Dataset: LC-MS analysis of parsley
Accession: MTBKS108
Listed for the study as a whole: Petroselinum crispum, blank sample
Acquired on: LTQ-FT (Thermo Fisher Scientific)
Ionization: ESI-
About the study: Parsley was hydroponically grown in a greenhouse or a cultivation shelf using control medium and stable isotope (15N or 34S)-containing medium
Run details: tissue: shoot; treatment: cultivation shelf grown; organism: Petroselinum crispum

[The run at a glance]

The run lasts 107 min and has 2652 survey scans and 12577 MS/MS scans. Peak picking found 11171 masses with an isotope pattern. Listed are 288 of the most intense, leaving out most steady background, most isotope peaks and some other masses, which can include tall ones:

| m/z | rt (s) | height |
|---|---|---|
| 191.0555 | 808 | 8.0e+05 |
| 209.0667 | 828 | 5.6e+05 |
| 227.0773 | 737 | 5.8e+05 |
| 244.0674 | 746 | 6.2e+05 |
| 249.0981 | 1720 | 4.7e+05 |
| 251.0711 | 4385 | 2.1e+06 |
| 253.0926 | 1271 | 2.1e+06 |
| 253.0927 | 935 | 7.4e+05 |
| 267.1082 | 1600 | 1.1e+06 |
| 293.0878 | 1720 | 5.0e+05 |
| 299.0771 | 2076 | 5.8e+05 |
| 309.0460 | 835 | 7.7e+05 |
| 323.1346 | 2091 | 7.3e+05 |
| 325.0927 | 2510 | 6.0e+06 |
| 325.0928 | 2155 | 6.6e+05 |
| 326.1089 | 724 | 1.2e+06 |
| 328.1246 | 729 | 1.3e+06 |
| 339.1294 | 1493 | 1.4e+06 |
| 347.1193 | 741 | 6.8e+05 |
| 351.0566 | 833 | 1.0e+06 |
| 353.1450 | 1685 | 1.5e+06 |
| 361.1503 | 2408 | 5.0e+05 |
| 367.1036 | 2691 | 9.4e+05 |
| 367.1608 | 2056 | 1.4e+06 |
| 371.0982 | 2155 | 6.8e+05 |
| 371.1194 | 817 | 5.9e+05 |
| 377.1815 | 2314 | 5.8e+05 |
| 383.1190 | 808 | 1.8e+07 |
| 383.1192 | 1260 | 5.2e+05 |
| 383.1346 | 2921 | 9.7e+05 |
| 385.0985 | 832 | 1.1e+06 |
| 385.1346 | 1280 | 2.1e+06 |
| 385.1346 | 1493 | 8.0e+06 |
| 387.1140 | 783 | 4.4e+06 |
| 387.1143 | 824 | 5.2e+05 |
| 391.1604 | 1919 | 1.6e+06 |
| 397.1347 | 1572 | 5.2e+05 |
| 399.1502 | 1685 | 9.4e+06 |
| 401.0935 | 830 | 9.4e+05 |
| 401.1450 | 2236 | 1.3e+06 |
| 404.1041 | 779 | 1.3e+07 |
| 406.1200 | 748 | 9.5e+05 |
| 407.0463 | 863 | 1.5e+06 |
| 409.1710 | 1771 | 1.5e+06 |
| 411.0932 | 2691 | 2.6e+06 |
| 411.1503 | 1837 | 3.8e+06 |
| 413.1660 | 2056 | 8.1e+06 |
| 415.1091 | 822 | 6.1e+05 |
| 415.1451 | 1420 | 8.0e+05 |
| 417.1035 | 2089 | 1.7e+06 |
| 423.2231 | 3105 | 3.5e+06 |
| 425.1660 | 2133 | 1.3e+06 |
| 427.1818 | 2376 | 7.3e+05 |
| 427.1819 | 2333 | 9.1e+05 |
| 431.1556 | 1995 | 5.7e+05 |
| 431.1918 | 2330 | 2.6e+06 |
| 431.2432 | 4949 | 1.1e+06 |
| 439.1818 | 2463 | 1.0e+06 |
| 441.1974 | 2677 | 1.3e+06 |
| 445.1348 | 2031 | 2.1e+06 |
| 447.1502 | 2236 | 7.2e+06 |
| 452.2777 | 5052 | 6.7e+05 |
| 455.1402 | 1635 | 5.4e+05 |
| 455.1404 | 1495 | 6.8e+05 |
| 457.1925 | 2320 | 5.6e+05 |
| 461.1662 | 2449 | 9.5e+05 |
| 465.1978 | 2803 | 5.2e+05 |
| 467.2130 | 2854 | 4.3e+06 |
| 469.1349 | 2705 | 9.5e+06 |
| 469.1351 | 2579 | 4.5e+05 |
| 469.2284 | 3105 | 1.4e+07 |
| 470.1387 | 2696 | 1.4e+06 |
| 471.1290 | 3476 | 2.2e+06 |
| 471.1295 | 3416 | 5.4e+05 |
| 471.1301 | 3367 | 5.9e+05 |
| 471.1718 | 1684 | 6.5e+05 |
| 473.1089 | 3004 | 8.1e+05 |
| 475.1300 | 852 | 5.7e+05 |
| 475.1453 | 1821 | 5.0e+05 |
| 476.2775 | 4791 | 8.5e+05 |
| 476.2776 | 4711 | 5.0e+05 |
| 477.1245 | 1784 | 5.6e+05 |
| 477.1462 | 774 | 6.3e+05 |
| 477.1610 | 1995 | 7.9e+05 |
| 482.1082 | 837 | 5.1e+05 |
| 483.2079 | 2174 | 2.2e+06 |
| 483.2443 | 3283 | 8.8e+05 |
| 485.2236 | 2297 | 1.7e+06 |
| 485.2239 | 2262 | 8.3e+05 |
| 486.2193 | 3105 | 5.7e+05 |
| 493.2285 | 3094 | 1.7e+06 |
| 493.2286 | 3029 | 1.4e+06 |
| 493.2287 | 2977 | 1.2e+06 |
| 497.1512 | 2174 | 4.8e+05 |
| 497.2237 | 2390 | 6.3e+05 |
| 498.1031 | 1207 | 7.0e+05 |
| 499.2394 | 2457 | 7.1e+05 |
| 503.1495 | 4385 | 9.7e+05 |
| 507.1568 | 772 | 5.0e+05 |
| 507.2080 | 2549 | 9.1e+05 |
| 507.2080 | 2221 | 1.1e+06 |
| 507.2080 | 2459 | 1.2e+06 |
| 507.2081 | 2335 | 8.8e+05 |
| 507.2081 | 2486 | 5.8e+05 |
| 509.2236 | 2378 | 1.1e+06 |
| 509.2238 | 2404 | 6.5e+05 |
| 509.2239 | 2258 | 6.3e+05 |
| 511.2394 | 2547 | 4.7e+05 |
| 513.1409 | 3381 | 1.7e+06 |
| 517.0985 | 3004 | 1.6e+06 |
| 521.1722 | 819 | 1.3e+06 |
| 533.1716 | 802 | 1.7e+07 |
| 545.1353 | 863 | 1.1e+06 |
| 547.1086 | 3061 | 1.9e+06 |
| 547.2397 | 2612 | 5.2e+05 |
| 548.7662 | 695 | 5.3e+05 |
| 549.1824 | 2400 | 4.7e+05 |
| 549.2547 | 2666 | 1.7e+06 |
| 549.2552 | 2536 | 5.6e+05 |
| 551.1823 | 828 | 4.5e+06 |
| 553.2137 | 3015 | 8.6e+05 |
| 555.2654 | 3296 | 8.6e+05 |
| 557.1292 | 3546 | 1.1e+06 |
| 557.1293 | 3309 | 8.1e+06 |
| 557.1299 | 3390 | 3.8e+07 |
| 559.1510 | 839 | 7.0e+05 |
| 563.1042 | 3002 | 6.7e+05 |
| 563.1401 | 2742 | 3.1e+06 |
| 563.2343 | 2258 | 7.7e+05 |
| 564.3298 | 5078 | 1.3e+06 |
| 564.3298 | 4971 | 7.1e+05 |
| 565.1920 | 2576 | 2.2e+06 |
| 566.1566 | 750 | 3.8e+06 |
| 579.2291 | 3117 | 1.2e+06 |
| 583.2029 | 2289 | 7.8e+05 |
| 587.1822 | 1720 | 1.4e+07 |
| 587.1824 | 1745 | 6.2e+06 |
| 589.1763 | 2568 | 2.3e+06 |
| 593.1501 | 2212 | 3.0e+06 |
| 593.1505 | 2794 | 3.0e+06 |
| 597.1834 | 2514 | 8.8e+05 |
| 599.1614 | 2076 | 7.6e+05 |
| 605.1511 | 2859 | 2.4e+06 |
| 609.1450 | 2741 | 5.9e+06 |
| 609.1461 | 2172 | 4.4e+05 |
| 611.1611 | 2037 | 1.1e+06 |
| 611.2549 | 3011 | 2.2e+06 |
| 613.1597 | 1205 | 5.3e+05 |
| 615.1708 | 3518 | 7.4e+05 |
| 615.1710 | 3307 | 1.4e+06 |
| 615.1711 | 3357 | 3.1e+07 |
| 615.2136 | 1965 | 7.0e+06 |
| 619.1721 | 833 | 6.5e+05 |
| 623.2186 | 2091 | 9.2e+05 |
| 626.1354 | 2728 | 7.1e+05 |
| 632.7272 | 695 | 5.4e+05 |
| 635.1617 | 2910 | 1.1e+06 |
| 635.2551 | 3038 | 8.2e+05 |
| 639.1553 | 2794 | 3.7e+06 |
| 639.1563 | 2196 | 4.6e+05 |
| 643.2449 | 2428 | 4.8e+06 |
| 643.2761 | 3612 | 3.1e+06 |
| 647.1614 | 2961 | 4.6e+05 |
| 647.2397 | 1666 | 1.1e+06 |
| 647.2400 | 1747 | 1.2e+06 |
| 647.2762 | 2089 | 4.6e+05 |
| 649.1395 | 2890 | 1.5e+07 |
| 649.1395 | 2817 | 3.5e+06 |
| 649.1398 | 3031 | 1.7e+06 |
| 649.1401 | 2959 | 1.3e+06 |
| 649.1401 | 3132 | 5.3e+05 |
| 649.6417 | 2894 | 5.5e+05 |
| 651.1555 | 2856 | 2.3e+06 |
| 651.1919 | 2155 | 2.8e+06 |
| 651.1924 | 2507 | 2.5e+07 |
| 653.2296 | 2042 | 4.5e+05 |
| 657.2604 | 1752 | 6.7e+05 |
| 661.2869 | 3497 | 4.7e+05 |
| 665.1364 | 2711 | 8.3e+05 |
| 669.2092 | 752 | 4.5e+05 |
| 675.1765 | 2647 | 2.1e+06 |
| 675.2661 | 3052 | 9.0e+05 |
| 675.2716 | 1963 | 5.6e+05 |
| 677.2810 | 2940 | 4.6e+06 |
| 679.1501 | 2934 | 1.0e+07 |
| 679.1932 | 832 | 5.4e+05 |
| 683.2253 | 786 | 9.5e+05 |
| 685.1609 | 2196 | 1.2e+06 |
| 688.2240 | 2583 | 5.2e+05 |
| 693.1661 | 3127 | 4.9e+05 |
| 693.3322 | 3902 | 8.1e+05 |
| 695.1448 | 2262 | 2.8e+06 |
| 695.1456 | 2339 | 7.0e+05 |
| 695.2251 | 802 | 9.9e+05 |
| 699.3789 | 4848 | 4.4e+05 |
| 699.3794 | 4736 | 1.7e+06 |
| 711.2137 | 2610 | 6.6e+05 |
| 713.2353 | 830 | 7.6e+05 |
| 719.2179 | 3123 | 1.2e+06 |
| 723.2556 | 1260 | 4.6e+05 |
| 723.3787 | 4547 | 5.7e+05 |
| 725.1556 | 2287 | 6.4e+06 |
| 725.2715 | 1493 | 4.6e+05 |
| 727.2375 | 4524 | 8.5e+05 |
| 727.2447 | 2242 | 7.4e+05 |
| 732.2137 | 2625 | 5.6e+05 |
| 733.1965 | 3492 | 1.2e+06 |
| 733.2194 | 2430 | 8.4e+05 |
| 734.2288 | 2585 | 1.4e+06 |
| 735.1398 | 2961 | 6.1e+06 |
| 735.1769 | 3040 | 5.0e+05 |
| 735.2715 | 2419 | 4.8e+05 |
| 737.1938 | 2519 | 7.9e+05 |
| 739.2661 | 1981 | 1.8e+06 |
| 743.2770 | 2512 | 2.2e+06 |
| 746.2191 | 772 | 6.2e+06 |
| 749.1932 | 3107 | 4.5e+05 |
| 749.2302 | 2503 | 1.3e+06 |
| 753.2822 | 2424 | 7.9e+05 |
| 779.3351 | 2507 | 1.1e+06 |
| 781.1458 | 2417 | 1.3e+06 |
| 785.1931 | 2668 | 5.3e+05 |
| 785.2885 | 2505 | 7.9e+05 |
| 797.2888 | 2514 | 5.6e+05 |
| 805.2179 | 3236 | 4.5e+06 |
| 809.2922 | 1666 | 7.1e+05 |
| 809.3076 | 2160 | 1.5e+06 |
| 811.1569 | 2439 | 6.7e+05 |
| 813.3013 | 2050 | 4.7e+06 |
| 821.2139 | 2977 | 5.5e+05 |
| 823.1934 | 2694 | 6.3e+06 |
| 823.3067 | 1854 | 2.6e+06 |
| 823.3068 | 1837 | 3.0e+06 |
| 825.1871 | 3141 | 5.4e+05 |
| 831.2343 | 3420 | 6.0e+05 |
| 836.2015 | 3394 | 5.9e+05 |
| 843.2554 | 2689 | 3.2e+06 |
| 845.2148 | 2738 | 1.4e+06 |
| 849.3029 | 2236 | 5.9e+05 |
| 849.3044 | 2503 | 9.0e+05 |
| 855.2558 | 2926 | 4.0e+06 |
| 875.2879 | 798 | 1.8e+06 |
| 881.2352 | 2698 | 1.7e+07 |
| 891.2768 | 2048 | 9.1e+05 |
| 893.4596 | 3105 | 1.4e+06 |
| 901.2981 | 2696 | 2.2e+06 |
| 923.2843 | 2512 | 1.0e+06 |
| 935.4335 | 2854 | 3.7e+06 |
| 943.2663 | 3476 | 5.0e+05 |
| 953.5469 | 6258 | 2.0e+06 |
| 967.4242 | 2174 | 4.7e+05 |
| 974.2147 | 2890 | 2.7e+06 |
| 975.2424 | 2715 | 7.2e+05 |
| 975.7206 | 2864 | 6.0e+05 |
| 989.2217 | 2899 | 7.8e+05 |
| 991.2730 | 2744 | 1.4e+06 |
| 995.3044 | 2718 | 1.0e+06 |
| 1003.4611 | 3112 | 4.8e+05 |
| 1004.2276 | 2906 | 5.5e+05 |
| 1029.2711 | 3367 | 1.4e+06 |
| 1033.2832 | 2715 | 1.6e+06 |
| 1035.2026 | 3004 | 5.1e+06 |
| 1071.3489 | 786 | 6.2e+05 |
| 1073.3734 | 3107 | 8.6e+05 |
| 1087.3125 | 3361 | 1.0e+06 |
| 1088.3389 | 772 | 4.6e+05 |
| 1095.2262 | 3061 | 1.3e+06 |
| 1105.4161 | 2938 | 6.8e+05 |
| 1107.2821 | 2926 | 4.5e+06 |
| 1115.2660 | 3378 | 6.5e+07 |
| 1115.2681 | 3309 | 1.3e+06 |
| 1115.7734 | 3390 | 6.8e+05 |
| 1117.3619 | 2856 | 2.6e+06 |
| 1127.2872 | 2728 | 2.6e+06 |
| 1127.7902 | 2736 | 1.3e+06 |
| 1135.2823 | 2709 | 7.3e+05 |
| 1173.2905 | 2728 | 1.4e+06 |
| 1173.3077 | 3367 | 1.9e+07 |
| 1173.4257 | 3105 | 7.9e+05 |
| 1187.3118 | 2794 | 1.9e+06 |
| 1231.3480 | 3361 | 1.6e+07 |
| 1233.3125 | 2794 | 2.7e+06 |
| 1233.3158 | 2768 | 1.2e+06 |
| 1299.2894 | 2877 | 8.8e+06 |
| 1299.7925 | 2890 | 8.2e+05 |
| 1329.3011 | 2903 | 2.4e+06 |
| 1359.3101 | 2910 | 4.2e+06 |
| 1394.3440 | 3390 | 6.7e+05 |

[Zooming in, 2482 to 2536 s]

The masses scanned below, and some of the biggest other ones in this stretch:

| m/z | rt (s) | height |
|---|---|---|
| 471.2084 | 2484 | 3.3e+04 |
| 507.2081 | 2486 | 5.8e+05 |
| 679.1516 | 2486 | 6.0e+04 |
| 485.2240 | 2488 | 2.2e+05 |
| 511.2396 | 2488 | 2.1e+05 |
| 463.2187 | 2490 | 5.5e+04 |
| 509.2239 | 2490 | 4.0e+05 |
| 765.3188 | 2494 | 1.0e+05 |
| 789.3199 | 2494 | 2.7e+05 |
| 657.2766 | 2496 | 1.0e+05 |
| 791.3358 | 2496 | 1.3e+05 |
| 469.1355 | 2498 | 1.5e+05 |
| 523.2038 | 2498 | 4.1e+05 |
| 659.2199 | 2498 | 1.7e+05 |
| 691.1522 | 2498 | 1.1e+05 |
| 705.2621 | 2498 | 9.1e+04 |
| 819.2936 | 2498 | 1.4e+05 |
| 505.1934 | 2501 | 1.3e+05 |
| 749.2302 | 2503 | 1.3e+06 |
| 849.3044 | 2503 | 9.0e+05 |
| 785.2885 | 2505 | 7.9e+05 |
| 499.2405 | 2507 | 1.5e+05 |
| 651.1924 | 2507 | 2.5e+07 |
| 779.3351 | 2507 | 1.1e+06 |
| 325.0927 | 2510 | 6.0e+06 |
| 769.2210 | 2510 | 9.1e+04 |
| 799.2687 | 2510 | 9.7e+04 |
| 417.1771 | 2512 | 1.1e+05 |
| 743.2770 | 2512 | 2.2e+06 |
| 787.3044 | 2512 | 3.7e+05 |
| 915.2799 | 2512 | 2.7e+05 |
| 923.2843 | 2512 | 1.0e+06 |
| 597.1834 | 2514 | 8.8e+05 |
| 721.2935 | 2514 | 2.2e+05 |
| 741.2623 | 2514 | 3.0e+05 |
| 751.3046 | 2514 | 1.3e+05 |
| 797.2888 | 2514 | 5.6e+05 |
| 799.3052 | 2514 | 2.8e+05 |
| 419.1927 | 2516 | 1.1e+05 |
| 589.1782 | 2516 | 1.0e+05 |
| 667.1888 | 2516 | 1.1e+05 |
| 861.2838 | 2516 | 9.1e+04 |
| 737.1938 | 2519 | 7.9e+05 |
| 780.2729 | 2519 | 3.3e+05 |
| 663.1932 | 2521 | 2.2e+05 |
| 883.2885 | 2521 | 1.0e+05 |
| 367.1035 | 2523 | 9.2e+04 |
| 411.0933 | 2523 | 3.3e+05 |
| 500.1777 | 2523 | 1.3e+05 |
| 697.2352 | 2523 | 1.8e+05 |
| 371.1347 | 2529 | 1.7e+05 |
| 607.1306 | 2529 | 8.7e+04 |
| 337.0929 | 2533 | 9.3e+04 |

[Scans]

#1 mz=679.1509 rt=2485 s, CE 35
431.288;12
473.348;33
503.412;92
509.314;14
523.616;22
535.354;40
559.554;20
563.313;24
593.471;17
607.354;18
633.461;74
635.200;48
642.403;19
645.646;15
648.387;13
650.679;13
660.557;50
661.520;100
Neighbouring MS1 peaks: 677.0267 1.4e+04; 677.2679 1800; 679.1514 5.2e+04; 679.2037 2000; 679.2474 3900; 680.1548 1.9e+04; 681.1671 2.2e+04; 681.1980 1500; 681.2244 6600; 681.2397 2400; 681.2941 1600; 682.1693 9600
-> Ion formula probably C30H31O18-. Much of the strong signal is not assigned to this ion.

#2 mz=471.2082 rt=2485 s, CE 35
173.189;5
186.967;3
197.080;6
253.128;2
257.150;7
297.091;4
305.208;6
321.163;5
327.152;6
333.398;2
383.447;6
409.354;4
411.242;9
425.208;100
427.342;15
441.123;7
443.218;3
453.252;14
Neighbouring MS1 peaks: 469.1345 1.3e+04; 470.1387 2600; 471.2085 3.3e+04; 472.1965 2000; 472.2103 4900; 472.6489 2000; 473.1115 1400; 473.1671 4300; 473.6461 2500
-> Ion formula probably C19H35O13-.

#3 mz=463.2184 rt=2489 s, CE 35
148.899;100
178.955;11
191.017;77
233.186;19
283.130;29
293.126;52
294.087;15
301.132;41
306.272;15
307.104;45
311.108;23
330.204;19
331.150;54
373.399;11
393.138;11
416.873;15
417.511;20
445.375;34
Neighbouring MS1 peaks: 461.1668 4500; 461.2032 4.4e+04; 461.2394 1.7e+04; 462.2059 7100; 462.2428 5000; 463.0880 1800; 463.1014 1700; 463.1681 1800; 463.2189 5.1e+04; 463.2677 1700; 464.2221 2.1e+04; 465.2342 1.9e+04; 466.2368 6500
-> Ion formula probably C21H35O11-. This scan alone may not settle the call. Much of the strong signal is not assigned to this ion.

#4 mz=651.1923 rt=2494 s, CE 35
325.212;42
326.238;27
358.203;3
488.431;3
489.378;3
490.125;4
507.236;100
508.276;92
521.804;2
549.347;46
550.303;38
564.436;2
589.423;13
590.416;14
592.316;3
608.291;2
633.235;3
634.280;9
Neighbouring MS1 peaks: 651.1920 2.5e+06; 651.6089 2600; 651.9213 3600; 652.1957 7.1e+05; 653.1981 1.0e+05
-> Ion formula probably C30H35O16-. This scan alone may not settle the call. Much of the strong signal is not assigned to this ion.

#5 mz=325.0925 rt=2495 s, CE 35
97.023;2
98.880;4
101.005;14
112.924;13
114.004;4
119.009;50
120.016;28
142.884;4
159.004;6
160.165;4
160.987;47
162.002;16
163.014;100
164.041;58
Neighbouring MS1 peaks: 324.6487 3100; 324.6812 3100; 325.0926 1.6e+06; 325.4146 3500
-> Ion formula probably C15H17O8-. This scan alone may not settle the call. Much of the strong signal is not assigned to this ion.

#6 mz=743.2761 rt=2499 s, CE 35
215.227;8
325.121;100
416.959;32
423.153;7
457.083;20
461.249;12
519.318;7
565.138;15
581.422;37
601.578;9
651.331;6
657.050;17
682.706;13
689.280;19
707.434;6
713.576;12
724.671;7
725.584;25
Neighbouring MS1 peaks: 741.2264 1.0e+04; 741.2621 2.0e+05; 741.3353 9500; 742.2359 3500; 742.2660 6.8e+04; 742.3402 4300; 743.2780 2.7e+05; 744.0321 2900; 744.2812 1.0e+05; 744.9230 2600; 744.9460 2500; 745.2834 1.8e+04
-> Ion formula probably C34H47O18-. This scan alone may not settle the call.

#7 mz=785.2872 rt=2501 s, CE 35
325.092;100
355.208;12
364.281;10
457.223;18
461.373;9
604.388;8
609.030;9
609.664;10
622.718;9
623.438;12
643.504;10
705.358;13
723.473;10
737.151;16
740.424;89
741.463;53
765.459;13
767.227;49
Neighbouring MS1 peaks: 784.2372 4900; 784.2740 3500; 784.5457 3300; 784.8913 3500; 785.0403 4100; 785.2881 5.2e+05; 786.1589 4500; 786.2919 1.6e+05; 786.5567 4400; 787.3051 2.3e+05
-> Ion formula probably C36H49O19-. Much of the strong signal is not assigned to this ion.

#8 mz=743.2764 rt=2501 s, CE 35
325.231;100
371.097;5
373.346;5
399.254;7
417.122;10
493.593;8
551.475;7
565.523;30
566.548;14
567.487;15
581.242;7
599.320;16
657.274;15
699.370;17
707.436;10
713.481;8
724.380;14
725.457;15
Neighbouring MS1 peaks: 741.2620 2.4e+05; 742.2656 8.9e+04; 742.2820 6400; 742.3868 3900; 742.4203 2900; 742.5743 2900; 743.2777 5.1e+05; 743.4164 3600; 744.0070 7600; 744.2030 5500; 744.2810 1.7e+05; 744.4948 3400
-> Ion formula probably C34H47O18-. This scan alone may not settle the call. Much of the strong signal is not assigned to this ion.

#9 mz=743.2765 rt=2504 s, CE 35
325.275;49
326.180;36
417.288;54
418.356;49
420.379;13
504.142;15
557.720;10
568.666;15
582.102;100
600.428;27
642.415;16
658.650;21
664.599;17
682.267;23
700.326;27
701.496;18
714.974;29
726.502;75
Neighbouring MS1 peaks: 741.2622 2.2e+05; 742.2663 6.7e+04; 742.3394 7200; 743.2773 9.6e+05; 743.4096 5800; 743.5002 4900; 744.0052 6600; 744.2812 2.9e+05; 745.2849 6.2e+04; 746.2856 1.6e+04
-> Ion formula probably C34H47O18-. This scan alone may not settle the call. Much of the strong signal is not assigned to this ion.

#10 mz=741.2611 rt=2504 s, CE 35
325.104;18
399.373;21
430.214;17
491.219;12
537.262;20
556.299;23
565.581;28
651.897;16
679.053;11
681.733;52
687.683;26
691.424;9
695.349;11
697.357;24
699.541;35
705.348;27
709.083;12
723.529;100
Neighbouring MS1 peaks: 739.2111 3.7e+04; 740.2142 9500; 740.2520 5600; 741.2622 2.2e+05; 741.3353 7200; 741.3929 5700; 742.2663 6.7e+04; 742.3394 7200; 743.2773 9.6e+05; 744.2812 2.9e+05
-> Ion formula probably C34H45O18-. This scan alone may not settle the call. Much of the strong signal is not assigned to this ion.

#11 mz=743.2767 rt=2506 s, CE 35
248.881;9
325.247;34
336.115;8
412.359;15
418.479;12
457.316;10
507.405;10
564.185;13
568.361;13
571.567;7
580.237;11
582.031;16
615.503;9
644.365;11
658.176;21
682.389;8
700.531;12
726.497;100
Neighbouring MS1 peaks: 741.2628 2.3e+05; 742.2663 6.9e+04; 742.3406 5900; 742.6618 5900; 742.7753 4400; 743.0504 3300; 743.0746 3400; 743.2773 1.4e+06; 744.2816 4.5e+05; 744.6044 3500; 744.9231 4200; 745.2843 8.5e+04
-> Ion formula probably C34H47O18-. This scan alone may not settle the call. Much of the strong signal is not assigned to this ion.

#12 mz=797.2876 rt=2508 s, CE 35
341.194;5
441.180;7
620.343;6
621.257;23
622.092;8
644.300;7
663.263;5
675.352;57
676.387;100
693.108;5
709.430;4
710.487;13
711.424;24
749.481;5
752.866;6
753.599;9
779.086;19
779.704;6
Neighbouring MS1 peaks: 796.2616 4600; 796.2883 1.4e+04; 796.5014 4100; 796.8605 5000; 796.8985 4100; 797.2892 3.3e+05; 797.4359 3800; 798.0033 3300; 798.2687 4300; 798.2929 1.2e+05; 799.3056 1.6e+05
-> Ion formula probably C37H49O19-. Much of the strong signal is not assigned to this ion.

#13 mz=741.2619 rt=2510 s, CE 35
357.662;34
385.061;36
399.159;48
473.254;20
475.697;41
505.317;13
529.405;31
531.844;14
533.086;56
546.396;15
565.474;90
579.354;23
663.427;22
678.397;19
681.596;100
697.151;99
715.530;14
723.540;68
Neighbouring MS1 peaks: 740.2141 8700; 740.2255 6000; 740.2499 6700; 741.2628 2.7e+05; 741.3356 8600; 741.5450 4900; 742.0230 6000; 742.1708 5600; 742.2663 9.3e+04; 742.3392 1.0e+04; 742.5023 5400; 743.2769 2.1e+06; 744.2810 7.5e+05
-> Ion formula probably C34H45O18-. This scan alone may not settle the call. Much of the strong signal is not assigned to this ion.

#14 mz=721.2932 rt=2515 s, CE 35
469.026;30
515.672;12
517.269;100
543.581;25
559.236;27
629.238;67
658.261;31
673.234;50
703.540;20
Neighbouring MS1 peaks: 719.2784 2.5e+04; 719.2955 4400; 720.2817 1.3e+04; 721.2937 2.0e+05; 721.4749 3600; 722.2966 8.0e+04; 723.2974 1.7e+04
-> Formula candidates: C33H45N4O14- 0.11. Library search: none.

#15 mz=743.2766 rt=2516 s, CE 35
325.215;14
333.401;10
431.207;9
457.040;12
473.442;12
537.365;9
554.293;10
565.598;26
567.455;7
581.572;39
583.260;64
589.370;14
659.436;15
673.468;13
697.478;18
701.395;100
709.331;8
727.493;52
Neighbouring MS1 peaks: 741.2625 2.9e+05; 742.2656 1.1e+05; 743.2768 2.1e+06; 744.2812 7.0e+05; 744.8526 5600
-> Ion formula probably C34H47O18-. Much of the strong signal is not assigned to this ion.

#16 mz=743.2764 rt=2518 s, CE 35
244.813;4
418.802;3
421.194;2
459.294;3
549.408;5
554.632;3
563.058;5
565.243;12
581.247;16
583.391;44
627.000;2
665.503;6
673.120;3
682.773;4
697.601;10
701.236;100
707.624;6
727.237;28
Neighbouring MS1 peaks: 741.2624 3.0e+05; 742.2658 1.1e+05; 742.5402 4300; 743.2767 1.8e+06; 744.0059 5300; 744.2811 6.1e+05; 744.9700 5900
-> Ion formula probably C34H47O18-.

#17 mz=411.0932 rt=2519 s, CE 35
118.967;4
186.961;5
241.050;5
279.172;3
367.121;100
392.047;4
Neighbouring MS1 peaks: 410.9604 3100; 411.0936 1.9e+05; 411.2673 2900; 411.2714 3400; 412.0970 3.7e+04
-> Formula candidates: C19H23O6S2- 0.13. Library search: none.

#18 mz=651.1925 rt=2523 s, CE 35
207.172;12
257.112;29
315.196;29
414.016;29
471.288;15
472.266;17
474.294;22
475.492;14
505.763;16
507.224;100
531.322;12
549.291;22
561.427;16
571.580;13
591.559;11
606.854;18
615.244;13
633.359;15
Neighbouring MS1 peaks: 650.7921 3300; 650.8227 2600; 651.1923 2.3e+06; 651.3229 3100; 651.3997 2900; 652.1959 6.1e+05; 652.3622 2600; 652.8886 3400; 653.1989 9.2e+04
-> Ion formula probably C30H35O16-. This scan alone may not settle the call. Much of the strong signal is not assigned to this ion.

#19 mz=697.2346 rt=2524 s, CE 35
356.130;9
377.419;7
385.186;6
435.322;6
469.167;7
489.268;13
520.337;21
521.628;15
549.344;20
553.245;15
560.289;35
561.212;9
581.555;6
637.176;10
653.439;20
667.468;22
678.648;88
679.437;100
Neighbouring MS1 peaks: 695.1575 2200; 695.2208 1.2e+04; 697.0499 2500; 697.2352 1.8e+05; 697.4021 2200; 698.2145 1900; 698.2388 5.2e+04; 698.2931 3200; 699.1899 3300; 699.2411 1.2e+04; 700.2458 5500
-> Ion formula probably C32H41O17-. Much of the strong signal is not assigned to this ion.

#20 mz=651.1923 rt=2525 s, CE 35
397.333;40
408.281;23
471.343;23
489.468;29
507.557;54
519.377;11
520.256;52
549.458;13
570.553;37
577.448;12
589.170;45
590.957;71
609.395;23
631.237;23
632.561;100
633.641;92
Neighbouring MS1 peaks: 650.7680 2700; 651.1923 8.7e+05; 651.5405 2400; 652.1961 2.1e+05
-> Ion formula probably C30H35O16-. This scan alone may not settle the call. Much of the strong signal is not assigned to this ion.

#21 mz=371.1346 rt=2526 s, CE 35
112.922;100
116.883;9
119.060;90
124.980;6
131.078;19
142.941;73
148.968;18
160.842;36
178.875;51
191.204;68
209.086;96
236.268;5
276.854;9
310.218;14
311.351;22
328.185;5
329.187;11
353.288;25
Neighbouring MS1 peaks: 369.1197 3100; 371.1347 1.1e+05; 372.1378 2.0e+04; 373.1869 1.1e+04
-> Ion formula probably C17H23O9-. Much of the strong signal is not assigned to this ion.

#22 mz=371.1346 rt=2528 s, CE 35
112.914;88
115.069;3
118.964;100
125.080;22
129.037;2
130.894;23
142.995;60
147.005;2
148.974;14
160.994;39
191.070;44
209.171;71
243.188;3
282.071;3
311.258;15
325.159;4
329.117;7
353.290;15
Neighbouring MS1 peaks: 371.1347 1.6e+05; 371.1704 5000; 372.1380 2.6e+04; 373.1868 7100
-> Ion formula probably C17H23O9-. Much of the strong signal is not assigned to this ion.

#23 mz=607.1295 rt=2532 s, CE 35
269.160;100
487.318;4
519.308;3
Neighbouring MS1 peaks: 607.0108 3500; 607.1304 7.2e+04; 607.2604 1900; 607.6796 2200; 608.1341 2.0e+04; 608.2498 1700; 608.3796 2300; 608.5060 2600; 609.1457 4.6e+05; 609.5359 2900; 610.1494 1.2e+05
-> Ion formula probably C27H27O16-. This scan alone may not settle the call.

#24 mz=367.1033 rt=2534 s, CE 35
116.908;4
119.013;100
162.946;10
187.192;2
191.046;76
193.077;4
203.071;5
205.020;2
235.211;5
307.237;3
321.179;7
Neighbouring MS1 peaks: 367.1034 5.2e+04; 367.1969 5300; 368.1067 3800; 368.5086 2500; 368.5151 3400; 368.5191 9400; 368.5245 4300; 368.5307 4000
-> Formula candidates: C9H25N2O9P2- 0.12. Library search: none.

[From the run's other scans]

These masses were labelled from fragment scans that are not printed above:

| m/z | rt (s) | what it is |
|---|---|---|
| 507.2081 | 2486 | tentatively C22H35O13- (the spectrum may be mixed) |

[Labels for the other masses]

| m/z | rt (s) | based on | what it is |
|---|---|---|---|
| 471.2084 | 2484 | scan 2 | tentatively C19H35O13- |
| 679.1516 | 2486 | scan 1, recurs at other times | tentatively C30H31O18- (the spectrum may be mixed) (perhaps background, or a peak's tail) |
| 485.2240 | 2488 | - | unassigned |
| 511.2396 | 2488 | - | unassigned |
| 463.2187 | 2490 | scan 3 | tentatively C21H35O11- (the spectrum may be mixed) |
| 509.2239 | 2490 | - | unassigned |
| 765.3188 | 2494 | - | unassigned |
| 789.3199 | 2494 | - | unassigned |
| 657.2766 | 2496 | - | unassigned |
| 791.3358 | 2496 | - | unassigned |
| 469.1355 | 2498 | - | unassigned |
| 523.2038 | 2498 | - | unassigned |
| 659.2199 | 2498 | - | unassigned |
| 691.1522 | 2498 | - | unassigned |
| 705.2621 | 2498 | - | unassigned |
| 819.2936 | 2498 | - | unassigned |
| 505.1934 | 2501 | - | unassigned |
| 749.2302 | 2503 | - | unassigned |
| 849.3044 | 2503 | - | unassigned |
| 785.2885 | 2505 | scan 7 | tentatively C36H49O19- (the spectrum may be mixed) |
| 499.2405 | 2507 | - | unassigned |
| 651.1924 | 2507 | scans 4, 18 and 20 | tentatively C30H35O16- (the spectrum may be mixed) |
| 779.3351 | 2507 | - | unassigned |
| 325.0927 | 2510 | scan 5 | tentatively C15H17O8- (the spectrum may be mixed) |
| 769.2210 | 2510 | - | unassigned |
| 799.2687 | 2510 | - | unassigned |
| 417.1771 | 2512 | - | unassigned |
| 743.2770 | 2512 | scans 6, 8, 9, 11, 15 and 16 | tentatively C34H47O18- |
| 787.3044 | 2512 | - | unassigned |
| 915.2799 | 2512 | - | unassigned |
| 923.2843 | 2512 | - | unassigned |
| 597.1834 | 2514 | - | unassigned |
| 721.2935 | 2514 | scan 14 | unassigned |
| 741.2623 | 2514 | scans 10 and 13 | tentatively C34H45O18- (the spectrum may be mixed) |
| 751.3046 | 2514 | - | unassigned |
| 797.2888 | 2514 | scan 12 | tentatively C37H49O19- (the spectrum may be mixed) |
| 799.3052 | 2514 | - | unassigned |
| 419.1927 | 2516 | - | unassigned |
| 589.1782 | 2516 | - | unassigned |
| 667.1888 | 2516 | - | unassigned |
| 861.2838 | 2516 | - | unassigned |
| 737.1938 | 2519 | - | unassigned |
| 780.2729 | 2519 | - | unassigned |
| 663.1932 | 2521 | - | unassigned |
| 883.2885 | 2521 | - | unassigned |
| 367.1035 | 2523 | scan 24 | unassigned |
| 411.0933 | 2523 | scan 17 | unassigned |
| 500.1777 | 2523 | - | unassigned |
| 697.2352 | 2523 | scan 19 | tentatively C32H41O17- (the spectrum may be mixed) |
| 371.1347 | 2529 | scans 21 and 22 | tentatively C17H23O9- (the spectrum may be mixed) |
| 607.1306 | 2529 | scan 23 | tentatively C27H27O16- |
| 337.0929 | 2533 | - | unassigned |